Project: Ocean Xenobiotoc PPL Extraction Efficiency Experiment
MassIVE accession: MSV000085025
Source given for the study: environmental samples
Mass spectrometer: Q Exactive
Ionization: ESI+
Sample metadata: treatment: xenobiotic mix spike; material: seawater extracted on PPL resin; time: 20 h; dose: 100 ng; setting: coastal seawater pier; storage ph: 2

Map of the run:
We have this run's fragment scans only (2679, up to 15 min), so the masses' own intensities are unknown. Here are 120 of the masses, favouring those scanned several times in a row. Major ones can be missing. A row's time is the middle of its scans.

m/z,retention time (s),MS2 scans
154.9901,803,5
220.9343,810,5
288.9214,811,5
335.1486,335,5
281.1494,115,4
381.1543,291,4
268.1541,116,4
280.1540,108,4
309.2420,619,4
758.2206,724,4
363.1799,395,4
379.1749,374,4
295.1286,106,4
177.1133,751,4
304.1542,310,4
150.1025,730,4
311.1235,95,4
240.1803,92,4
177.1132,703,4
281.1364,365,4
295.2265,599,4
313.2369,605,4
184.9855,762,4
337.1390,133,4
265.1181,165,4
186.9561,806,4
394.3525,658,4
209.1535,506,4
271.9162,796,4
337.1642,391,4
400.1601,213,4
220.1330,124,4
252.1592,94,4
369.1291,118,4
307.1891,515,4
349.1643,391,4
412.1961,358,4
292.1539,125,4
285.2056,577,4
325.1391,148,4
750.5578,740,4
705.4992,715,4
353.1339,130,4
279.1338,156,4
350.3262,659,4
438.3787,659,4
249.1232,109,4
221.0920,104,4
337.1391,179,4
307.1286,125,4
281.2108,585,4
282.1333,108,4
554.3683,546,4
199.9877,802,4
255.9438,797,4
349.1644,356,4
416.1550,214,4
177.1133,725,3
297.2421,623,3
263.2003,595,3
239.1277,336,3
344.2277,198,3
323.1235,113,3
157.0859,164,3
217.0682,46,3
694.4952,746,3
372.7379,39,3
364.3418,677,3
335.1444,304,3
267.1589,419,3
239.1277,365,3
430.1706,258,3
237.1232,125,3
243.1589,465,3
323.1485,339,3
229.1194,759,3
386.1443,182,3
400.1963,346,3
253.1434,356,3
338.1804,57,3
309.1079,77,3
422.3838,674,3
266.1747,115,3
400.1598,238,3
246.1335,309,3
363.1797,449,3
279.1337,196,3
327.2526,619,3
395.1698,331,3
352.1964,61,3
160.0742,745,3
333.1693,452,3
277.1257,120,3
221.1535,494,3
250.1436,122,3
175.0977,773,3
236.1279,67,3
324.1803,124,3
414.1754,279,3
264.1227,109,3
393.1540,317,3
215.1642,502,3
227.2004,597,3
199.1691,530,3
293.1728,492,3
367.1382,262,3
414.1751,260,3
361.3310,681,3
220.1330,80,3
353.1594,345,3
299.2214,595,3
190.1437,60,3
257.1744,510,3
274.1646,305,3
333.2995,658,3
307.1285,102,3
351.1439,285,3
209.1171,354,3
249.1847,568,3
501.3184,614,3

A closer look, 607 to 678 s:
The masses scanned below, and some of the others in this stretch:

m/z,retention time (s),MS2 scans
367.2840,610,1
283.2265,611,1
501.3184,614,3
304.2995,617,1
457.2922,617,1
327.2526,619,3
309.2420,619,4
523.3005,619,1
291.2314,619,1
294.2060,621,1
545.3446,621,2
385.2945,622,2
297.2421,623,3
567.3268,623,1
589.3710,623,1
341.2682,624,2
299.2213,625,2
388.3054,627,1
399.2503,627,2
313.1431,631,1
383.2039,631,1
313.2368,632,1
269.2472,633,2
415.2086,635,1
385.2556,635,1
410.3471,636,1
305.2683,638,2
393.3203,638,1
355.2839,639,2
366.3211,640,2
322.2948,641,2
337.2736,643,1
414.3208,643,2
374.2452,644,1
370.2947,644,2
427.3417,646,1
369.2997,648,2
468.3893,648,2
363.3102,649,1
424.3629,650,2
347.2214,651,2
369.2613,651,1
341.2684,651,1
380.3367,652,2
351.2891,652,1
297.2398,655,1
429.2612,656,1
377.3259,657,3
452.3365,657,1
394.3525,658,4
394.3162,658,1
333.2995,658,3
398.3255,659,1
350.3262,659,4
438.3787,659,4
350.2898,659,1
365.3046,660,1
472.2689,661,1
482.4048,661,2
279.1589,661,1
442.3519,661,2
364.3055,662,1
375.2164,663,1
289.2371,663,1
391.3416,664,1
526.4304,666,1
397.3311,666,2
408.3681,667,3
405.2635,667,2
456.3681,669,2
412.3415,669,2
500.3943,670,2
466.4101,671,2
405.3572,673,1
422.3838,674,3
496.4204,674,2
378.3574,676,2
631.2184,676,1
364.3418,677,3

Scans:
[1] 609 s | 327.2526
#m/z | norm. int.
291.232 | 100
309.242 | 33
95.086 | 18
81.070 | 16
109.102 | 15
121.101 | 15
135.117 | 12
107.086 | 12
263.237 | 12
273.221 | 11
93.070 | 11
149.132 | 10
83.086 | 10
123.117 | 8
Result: The ion is C19H35O4+.

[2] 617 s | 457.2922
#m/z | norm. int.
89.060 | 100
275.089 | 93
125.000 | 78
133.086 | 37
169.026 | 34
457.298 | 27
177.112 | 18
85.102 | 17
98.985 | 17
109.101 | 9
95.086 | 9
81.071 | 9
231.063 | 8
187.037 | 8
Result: Small ions: 133.086 C6H13O3+, 109.101 C8H13+, 95.086 C7H11+, 89.060 C4H9O2+, 85.102 C6H13+, 81.071 C6H9+. Commonly read as 133.086 (polyethylene glycol unit), 89.060 (polyethylene glycol unit), though other structures fit. No confident formula. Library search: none.

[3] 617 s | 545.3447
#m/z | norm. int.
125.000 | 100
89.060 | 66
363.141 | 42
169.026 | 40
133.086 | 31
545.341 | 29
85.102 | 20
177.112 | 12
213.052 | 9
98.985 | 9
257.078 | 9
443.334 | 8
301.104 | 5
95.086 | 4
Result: Tentatively CCCCCCCCCCCCCOCCOCCOCCOCCOCCOCCOP(=O)(O)O or a related isomer (C25H53O10P, [M+H]+).
Chance of each structure for C25H53O10P [M+H]+:
CCCCCCCCCCCCCOCCOCCOCCOCCOCCOCCOP(=O)(O)O, p=0.13
CC(C)CCCCCCCCCCOCCOCCOCCOCCOCCOCCOP(=O)(O)O, p=0.08
something else, p=0.79
Peak formulas, by exact mass:
545.341 C25H54O10P+ (precursor)
257.078 C8H18O7P+
213.052 C6H14O6P+
177.112 C8H17O4+
169.026 C4H10O5P+
133.086 C6H13O3+
125.000 C2H6O4P+
98.985 H4O4P+
89.060 C4H9O2+
85.102 C6H13+

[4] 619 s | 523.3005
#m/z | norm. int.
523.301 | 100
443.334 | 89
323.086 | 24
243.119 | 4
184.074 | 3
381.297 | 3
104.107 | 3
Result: Likely formula C23H49O9P ([M+Na]+, ion C23H49NaO9P+).

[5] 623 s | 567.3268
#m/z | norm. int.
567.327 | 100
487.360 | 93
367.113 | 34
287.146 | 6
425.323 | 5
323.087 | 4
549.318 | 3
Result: Elutes with scan 3, and the two masses fit one molecule, C25H53O10P, as [M+H]+ there and [M+Na]+ here. So this ion is probably C25H53NaO10P+.

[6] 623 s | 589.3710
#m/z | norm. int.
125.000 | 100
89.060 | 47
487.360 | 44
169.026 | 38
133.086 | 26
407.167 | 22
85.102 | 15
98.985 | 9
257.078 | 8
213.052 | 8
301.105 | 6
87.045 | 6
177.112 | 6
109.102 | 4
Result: Likely formula C27H57O11P ([M+H]+, ion C27H58O11P+). Class: Organic phosphoric acids and derivatives.
Chance of each structure for C27H57O11P [M+H]+:
CCCCCCCCCCCCCOCCOCCOCCOCCOCCOCCOCCOP(=O)(O)O (in silico), p=0.06
CC(C)CCCCCCCCCCOCCOCCOCCOCCOCCOCCOCCOP(=O)(O)O (in silico), p=0.04
something else, p=0.90
Peak formulas, by exact mass:
301.105 C10H22O8P+
257.078 C8H18O7P+
213.052 C6H14O6P+
177.112 C8H17O4+
169.026 C4H10O5P+
133.086 C6H13O3+
125.000 C2H6O4P+
109.102 C8H13+
98.985 H4O4P+
89.060 C4H9O2+
87.045 C4H7O2+
85.102 C6H13+

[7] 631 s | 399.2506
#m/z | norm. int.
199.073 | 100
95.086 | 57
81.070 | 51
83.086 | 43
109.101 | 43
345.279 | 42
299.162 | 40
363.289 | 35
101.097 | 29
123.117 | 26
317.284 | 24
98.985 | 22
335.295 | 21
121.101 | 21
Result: Ion formula probably C25H35O4+.
Peak formulas, by exact mass:
123.117 C9H15+
109.101 C8H13+
101.097 C6H13O+
95.086 C7H11+
83.086 C6H11+
81.070 C6H9+

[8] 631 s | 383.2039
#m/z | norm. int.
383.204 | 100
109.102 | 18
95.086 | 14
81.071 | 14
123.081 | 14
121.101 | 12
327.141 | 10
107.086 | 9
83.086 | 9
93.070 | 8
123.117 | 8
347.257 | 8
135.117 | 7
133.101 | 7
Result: Tentatively Tributyl citrate, CCCCOC(=O)CC(O)(CC(=O)OCCCC)C(=O)OCCCC or a related isomer (C18H32O7, [M+Na]+).
Chance of each structure for C18H32O7 [M+Na]+:
Tributyl citrate, CCCCOC(=O)CC(O)(CC(=O)OCCCC)C(=O)OCCCC, p=0.36
tris(2-methylpropyl) 2-hydroxypropane-1,2,3-tricarboxylate, CC(C)COC(=O)CC(O)(CC(=O)OCC(C)C)C(=O)OCC(C)C, p=0.04
something else, p=0.60
Peak formulas, by exact mass:
383.204 C18H32NaO7+ (precursor)
135.117 C10H15+
133.101 C10H13+
123.117 C9H15+
109.102 C8H13+
107.086 C8H11+
95.086 C7H11+
93.070 C7H9+
83.086 C6H11+
81.071 C6H9+

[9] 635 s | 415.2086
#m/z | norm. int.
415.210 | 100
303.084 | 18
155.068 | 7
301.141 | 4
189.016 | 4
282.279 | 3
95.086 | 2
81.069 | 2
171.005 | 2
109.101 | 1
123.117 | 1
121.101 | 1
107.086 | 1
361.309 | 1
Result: Likely formula C22H32O6 ([M+Na]+, ion C22H32NaO6+).

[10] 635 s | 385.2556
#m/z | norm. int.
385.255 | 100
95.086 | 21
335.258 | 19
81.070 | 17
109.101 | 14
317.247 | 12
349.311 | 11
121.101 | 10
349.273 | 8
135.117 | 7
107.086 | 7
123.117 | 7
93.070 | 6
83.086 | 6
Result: Likely formula C19H38O6 ([M+Na]+, ion C19H38NaO6+). This ion alone may not settle the call.
Peak formulas, by exact mass:
385.255 C19H38NaO6+ (precursor)
135.117 C10H15+
123.117 C9H15+
109.101 C8H13+
107.086 C8H11+
95.086 C7H11+
93.070 C7H9+
83.086 C6H11+
81.070 C6H9+

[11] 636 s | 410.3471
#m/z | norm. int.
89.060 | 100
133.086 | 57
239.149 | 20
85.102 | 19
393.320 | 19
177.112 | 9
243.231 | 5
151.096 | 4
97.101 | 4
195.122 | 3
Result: Tentatively 2-[2-[2-[2-(2-undecoxyethoxy)ethoxy]ethoxy]ethoxy]ethanol, CCCCCCCCCCCOCCOCCOCCOCCOCCO or a related isomer (C21H44O6, [M+NH4]+).
Peak formulas, by exact mass:
151.096 C6H15O4+
97.101 C7H13+
85.102 C6H13+

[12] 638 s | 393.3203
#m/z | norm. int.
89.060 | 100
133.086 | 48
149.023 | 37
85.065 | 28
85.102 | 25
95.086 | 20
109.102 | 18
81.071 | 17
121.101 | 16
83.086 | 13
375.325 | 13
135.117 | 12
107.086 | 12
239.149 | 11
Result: Appears at about the same time as scan 11, and together they fit one molecule, C21H44O6, as [M+NH4]+ there and [M+H]+ here. That would make the ion C21H45O6+.
Chance of each structure for C21H44O6 [M+H]+:
2-[2-[2-[2-(2-undecoxyethoxy)ethoxy]ethoxy]ethoxy]ethanol, CCCCCCCCCCCOCCOCCOCCOCCOCCO, p=0.34
CCCCCCC(C)CCCOCCOCCOCCOCCOCCO, p=0.05
CCCCCCCC(C)CCOCCOCCOCCOCCOCCO, p=0.04
something else, p=0.57
Peak formulas, by exact mass:
135.117 C10H15+
109.102 C8H13+
107.086 C8H11+
95.086 C7H11+
85.102 C6H13+
85.065 C5H9O+
83.086 C6H11+
81.071 C6H9+

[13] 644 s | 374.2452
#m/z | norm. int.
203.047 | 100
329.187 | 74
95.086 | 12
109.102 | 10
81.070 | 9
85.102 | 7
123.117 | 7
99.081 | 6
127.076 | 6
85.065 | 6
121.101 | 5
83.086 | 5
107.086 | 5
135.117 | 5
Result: Losses from the precursor: C2H7N to 329.187. Small ions: 127.076 C7H11O2+, 123.117 C9H15+, 109.102 C8H13+, 99.081 C6H11O+, 95.086 C7H11+, 85.102 C6H13+, 85.065 C5H9O+, 83.086 C6H11+, 81.070 C6H9+. No confident formula. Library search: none.

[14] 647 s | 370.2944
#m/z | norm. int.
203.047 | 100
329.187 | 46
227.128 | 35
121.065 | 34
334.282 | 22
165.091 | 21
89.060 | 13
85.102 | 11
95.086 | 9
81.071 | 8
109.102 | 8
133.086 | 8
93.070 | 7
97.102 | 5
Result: Likely formula C21H36O4 ([M+NH4]+, ion C21H40NO4+). Much of the strong signal is not assigned to this ion.

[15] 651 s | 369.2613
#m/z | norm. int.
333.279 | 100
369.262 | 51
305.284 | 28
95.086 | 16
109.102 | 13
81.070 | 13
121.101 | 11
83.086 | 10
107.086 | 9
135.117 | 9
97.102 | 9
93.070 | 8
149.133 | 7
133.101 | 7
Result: Small ions: 149.133 C11H17+, 135.117 C10H15+, 133.101 C10H13+, 109.102 C8H13+, 107.086 C8H11+, 97.102 C7H13+, 95.086 C7H11+, 93.070 C7H9+, 83.086 C6H11+, 81.070 C6H9+. No confident formula. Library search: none.

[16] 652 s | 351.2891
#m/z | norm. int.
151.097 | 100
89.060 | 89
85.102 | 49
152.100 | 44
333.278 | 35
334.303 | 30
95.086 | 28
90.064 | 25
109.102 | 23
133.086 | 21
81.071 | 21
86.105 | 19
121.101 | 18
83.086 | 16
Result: The ion is C22H39O3+.
Peak formulas, by exact mass:
109.102 C8H13+
95.086 C7H11+
85.102 C6H13+
83.086 C6H11+
81.071 C6H9+

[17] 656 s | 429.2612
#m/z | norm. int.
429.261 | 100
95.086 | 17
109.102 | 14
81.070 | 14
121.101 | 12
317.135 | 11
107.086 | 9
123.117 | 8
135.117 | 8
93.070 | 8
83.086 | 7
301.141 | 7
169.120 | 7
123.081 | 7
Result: Ion formula probably C24H38NaO5+.
Peak formulas, by exact mass:
429.261 C24H38NaO5+ (precursor)
169.120 C8H18NaO2+
135.117 C10H15+
123.117 C9H15+
109.102 C8H13+
107.086 C8H11+
95.086 C7H11+
93.070 C7H9+
83.086 C6H11+
81.070 C6H9+

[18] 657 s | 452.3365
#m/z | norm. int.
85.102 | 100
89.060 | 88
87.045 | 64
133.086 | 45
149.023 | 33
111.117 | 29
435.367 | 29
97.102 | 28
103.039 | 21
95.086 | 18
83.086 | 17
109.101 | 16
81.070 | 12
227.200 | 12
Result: The ion is C26H46NO5+.
Peak formulas, by exact mass:
149.023 C8H5O3+
111.117 C8H15+
109.101 C8H13+
103.039 C4H7O3+
97.102 C7H13+
95.086 C7H11+
87.045 C4H7O2+
85.102 C6H13+
83.086 C6H11+
81.070 C6H9+

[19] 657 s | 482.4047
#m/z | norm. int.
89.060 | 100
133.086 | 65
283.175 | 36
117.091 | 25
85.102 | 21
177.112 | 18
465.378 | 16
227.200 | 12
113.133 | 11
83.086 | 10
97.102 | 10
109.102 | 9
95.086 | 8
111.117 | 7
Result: Likely formula C25H52O7 ([M+NH4]+, ion C25H56NO7+). Class: Organooxygen compounds.
Peak formulas, by exact mass:
283.175 C12H27O7+
227.200 C14H27O2+
117.091 C6H13O2+
113.133 C8H17+
111.117 C8H15+
109.102 C8H13+
97.102 C7H13+
95.086 C7H11+
85.102 C6H13+
83.086 C6H11+

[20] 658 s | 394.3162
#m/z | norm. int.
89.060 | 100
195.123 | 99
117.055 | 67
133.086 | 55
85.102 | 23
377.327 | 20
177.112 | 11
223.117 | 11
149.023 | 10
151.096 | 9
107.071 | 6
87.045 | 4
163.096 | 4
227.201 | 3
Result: Likely formula C20H40O6 ([M+NH4]+, ion C20H44NO6+).
Chance of each structure for C20H40O6 [M+NH4]+:
CCCCCCCCCCCOCCOCCOCCOCC(=O)OC (in silico), p=0.12
something else, p=0.88
Peak formulas, by exact mass:
223.117 C9H19O6+
195.123 C8H19O5+
177.112 C8H17O4+
151.096 C6H15O4+
133.086 C6H13O3+
117.055 C5H9O3+
107.071 C4H11O3+
89.060 C4H9O2+
87.045 C4H7O2+
85.102 C6H13+

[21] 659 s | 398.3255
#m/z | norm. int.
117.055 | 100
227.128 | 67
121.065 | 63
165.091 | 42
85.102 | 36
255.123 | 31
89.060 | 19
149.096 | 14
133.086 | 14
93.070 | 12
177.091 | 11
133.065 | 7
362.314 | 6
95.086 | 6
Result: Likely formula C23H40O4 ([M+NH4]+, ion C23H44NO4+).
Peak formulas, by exact mass:
227.128 C12H19O4+
177.091 C11H13O2+
165.091 C10H13O2+
149.096 C10H13O+
133.065 C9H9O+
121.065 C8H9O+
117.055 C5H9O3+
95.086 C7H11+
93.070 C7H9+
85.102 C6H13+

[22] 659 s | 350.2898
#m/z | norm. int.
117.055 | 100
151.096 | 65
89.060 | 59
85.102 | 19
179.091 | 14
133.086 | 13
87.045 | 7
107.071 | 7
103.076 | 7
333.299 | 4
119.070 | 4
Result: Likely formula C18H36O5 ([M+NH4]+, ion C18H40NO5+).
Chance of each structure for C18H36O5 [M+NH4]+:
CCCCCCCCCCCOCCOCCOCC(=O)OC (in silico), p=0.08
CCCCCCCCCCCOCCOCCOCCOC=O (in silico), p=0.04
something else, p=0.88
Peak formulas, by exact mass:
179.091 C7H15O5+
151.096 C6H15O4+
117.055 C5H9O3+
107.071 C4H11O3+
103.076 C5H11O2+
87.045 C4H7O2+
85.102 C6H13+

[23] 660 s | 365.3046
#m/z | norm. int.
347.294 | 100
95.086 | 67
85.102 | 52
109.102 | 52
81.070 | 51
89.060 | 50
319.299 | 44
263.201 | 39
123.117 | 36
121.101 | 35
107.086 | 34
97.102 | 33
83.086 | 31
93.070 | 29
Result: The ion is C23H41O3+.
Peak formulas, by exact mass:
263.201 C17H27O2+
123.117 C9H15+
109.102 C8H13+
107.086 C8H11+
97.102 C7H13+
95.086 C7H11+
93.070 C7H9+
85.102 C6H13+
83.086 C6H11+
81.070 C6H9+

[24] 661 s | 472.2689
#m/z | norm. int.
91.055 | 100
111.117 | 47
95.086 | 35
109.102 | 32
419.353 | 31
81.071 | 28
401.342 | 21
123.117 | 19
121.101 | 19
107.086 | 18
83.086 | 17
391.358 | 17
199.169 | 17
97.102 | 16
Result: Likely formula C27H34O6 ([M+NH4]+, ion C27H38NO6+).
Chance of each structure for C27H34O6 [M+NH4]+:
CC(C)C(=O)OCC(C)(C)C(OC(=O)c1ccccc1C(=O)OCc1ccccc1)C(C)C, p=0.43
CC(C)C(=O)OCC(C)(C)C(OC(=O)c1ccc(C(=O)OCc2ccccc2)cc1)C(C)C, p=0.04
something else, p=0.53
Peak formulas, by exact mass:
199.169 C12H23O2+
123.117 C9H15+
111.117 C8H15+
109.102 C8H13+
107.086 C8H11+
97.102 C7H13+
95.086 C7H11+
91.055 C7H7+
83.086 C6H11+
81.071 C6H9+

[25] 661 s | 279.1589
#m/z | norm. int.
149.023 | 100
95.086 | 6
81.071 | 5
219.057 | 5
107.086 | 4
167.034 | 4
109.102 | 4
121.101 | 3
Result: Likely formula C16H22O4 ([M+H]+, ion C16H23O4+).
Chance of each structure for C16H22O4 [M+H]+:
Dibutyl phthalate, CCCCOC(=O)c1ccccc1C(=O)OCCCC, p=0.18
Diisobutyl phthalate, CC(C)COC(=O)c1ccccc1C(=O)OCC(C)C, p=0.07
MEHP, CCCCC(CC)COC(=O)c1ccccc1C(=O)O, p=0.05
Di-tert-butyl phthalate, CC(C)(C)OC(=O)c1ccccc1C(=O)OC(C)(C)C, p=0.05
Octyl hydrogen phthalate, CCCCCCCCOC(=O)c1ccccc1C(=O)O, p=0.03
something else, p=0.62
Peak formulas, by exact mass:
149.023 C8H5O3+
95.086 C7H11+
81.071 C6H9+

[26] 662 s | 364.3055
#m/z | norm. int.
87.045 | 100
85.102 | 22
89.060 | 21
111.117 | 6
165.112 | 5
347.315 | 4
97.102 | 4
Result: Likely formula C19H38O5 ([M+NH4]+, ion C19H42NO5+).
Peak formulas, by exact mass:
165.112 C7H17O4+
111.117 C8H15+
97.102 C7H13+
87.045 C4H7O2+
85.102 C6H13+

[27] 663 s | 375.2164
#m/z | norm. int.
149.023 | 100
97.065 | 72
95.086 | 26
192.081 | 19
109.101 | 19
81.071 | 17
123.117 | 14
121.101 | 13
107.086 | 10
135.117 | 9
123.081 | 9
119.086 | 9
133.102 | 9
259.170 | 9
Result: Likely formula C22H30O5 ([M+H]+, ion C22H31O5+).
Peak formulas, by exact mass:
259.170 C17H23O2+
149.023 C8H5O3+
135.117 C10H15+
133.102 C10H13+
123.117 C9H15+
119.086 C9H11+
109.101 C8H13+
107.086 C8H11+
97.065 C6H9O+
95.086 C7H11+
81.071 C6H9+

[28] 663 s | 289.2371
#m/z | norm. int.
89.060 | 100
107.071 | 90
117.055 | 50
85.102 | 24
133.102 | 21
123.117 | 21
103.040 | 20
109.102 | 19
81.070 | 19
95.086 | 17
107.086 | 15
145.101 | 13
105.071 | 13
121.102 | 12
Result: The ion is C16H33O4+.
Peak formulas, by exact mass:
145.101 C11H13+
133.102 C10H13+
123.117 C9H15+
117.055 C5H9O3+
109.102 C8H13+
107.086 C8H11+
107.071 C4H11O3+
105.071 C8H9+
103.040 C4H7O3+
95.086 C7H11+
85.102 C6H13+
81.070 C6H9+

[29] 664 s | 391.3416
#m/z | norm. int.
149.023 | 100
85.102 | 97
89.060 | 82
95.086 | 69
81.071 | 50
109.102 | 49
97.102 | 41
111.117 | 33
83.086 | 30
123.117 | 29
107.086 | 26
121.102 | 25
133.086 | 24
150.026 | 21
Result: Likely formula C22H46O5 ([M+H]+, ion C22H47O5+).
Chance of each structure for C22H46O5 [M+H]+:
2-[2-[2-(2-tetradecoxyethoxy)ethoxy]ethoxy]ethanol, CCCCCCCCCCCCCCOCCOCCOCCOCCO, p=0.27
something else, p=0.73
Peak formulas, by exact mass:
123.117 C9H15+
111.117 C8H15+
109.102 C8H13+
107.086 C8H11+
97.102 C7H13+
95.086 C7H11+
85.102 C6H13+
83.086 C6H11+
81.071 C6H9+

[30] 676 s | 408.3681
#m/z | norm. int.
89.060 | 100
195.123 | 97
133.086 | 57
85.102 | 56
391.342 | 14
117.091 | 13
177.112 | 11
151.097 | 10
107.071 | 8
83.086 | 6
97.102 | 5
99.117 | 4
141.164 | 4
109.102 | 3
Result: This mass peaks at the same time as that of scan 29, and the two masses fit one molecule, C22H46O5, as [M+H]+ there and [M+NH4]+ here. Tentatively 2-[2-[2-(2-tetradecoxyethoxy)ethoxy]ethoxy]ethanol, CCCCCCCCCCCCCCOCCOCCOCCOCCO or a related isomer (C22H46O5, [M+NH4]+). Class: Organooxygen compounds.
Peak formulas, by exact mass:
391.342 C22H47O5+
195.123 C8H19O5+
151.097 C6H15O4+
141.164 C10H21+
117.091 C6H13O2+
107.071 C4H11O3+
99.117 C7H15+
97.102 C7H13+
85.102 C6H13+
83.086 C6H11+

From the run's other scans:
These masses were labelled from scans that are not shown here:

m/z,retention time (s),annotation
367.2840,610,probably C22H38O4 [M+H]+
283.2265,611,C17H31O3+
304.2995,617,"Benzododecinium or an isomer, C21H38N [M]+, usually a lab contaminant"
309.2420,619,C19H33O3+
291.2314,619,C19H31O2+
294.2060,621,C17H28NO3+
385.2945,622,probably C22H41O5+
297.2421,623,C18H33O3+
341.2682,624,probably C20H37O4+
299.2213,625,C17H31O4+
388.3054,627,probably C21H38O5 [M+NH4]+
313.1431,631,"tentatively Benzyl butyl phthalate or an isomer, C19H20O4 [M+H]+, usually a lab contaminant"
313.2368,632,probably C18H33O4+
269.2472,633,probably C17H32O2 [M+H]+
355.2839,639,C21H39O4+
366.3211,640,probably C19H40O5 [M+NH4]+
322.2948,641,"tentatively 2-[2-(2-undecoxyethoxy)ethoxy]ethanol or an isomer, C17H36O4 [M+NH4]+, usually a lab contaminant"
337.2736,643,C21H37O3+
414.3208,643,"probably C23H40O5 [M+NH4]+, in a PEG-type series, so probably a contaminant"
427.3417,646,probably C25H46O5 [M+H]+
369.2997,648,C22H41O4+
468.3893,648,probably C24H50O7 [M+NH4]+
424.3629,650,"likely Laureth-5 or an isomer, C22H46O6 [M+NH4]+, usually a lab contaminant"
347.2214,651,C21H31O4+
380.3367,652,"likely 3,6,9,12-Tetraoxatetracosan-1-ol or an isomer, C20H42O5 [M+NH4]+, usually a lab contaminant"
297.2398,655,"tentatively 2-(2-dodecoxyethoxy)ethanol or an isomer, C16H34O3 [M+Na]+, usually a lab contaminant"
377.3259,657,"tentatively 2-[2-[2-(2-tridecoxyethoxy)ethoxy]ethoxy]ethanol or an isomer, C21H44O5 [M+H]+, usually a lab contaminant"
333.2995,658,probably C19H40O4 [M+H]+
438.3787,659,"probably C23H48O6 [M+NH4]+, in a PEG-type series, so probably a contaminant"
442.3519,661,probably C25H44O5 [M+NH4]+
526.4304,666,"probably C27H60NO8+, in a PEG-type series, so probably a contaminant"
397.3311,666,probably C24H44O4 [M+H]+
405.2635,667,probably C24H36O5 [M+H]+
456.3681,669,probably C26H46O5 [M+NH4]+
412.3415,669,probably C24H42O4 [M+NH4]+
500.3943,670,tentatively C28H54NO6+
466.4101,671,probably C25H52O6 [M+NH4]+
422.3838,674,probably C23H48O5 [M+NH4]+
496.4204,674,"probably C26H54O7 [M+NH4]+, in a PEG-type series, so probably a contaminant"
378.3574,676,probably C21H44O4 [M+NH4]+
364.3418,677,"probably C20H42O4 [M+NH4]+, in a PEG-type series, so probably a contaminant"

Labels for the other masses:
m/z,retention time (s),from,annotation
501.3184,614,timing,probably [M+H]+ of the molecule that gives 523.3005 (C23H49O9P)
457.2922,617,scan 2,unlabelled
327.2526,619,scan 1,probably C19H35O4+
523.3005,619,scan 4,probably C23H49O9P [M+Na]+
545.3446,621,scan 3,"tentatively CCCCCCCCCCCCCOCCOCCOCCOCCOCCOCCOP(=O)(O)O or an isomer, C25H53O10P [M+H]+, usually a lab contaminant"
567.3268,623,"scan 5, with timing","probably [M+Na]+ of the molecule that gives 545.3446 (tentatively CCCCCCCCCCCCCOCCOCCOCCOCCOCCOCCOP(=O)(O)O or an isomer), usually a lab contaminant"
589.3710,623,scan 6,probably C27H57O11P [M+H]+
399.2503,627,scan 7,"tentatively C25H35O4+, in a PEG-type series, so probably a contaminant"
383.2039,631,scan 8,"tentatively Tributyl citrate or an isomer, C18H32O7 [M+Na]+, usually a lab contaminant"
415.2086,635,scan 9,probably C22H32O6 [M+Na]+
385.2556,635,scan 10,probably C19H38O6 [M+Na]+
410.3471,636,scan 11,"tentatively 2-[2-[2-[2-(2-undecoxyethoxy)ethoxy]ethoxy]ethoxy]ethanol or an isomer, C21H44O6 [M+NH4]+, usually a lab contaminant"
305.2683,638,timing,"probably [M+H]+ of the molecule that gives 322.2948 (tentatively 2-[2-(2-undecoxyethoxy)ethoxy]ethanol or an isomer), usually a lab contaminant"
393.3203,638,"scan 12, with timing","probably [M+H]+ of the molecule that gives 410.3471 (C21H44O6), usually a lab contaminant"
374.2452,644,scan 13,unlabelled
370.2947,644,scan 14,"probably C21H36O4 [M+NH4]+ (the spectrum may be mixed), in a PEG-type series, so probably a contaminant"
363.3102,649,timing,"probably [M+H]+ of the molecule that gives 380.3367 (likely 3,6,9,12-Tetraoxatetracosan-1-ol or an isomer), usually a lab contaminant"
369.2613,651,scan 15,unlabelled
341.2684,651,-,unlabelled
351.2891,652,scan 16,C22H39O3+
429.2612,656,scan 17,tentatively C24H38NaO5+
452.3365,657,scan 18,C26H46NO5+
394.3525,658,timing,"probably [M+NH4]+ of the molecule that gives 377.3259 (C21H44O5), usually a lab contaminant"
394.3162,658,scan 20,probably C20H40O6 [M+NH4]+
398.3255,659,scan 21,probably C23H40O4 [M+NH4]+
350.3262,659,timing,probably [M+NH4]+ of the molecule that gives 333.2995 (C19H40O4)
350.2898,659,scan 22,probably C18H36O5 [M+NH4]+
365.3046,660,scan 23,C23H41O3+
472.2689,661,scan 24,probably C27H34O6 [M+NH4]+
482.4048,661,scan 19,"probably C25H52O7 [M+NH4]+, in a PEG-type series, so probably a contaminant"
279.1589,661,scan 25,probably C16H22O4 [M+H]+
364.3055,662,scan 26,probably C19H38O5 [M+NH4]+
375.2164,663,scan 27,probably C22H30O5 [M+H]+
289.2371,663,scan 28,C16H33O4+
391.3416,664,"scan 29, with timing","probably [M+H]+ of the molecule that gives 408.3681 (C22H46O5), usually a lab contaminant"
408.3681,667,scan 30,"tentatively 2-[2-[2-(2-tetradecoxyethoxy)ethoxy]ethoxy]ethanol or an isomer, C22H46O5 [M+NH4]+, usually a lab contaminant"
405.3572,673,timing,probably [M+H]+ of the molecule that gives 422.3838 (C23H48O5)
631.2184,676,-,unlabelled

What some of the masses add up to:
- At 619 s, 2 masses probably come from one molecule, C23H49O9P: 523.3005 [M+Na]+ and 501.3184 [M+H]+.
- At 621 s, 2 masses probably come from one molecule, tentatively CCCCCCCCCCCCCOCCOCCOCCOCCOCCOCCOP(=O)(O)O or an isomer (C25H53O10P), usually a lab contaminant: 545.3446 [M+H]+ and 567.3268 [M+Na]+.
- At 636 s, 2 masses probably come from one molecule, tentatively 2-[2-[2-[2-(2-undecoxyethoxy)ethoxy]ethoxy]ethoxy]ethanol or an isomer (C21H44O6), usually a lab contaminant: 410.3471 [M+NH4]+ and 393.3203 [M+H]+.
- At 641 s, 2 masses probably come from one molecule, tentatively 2-[2-(2-undecoxyethoxy)ethoxy]ethanol or an isomer (C17H36O4), usually a lab contaminant: 322.2948 [M+NH4]+ and 305.2683 [M+H]+.
- At 652 s, 2 masses probably come from one molecule, likely 3,6,9,12-Tetraoxatetracosan-1-ol or an isomer (C20H42O5), usually a lab contaminant: 380.3367 [M+NH4]+ and 363.3102 [M+H]+.
- At 657 s, 2 masses probably come from one molecule, tentatively 2-[2-[2-(2-tridecoxyethoxy)ethoxy]ethoxy]ethanol or an isomer (C21H44O5), usually a lab contaminant: 377.3259 [M+H]+ and 394.3525 [M+NH4]+.
- At 658 s, 2 masses probably come from one molecule, C19H40O4: 333.2995 [M+H]+ and 350.3262 [M+NH4]+.
- At 667 s, 2 masses probably come from one molecule, tentatively 2-[2-[2-(2-tetradecoxyethoxy)ethoxy]ethoxy]ethanol or an isomer (C22H46O5), usually a lab contaminant: 408.3681 [M+NH4]+ and 391.3416 [M+H]+.
- At 674 s, 2 masses probably come from one molecule, C23H48O5: 422.3838 [M+NH4]+ and 405.3572 [M+H]+.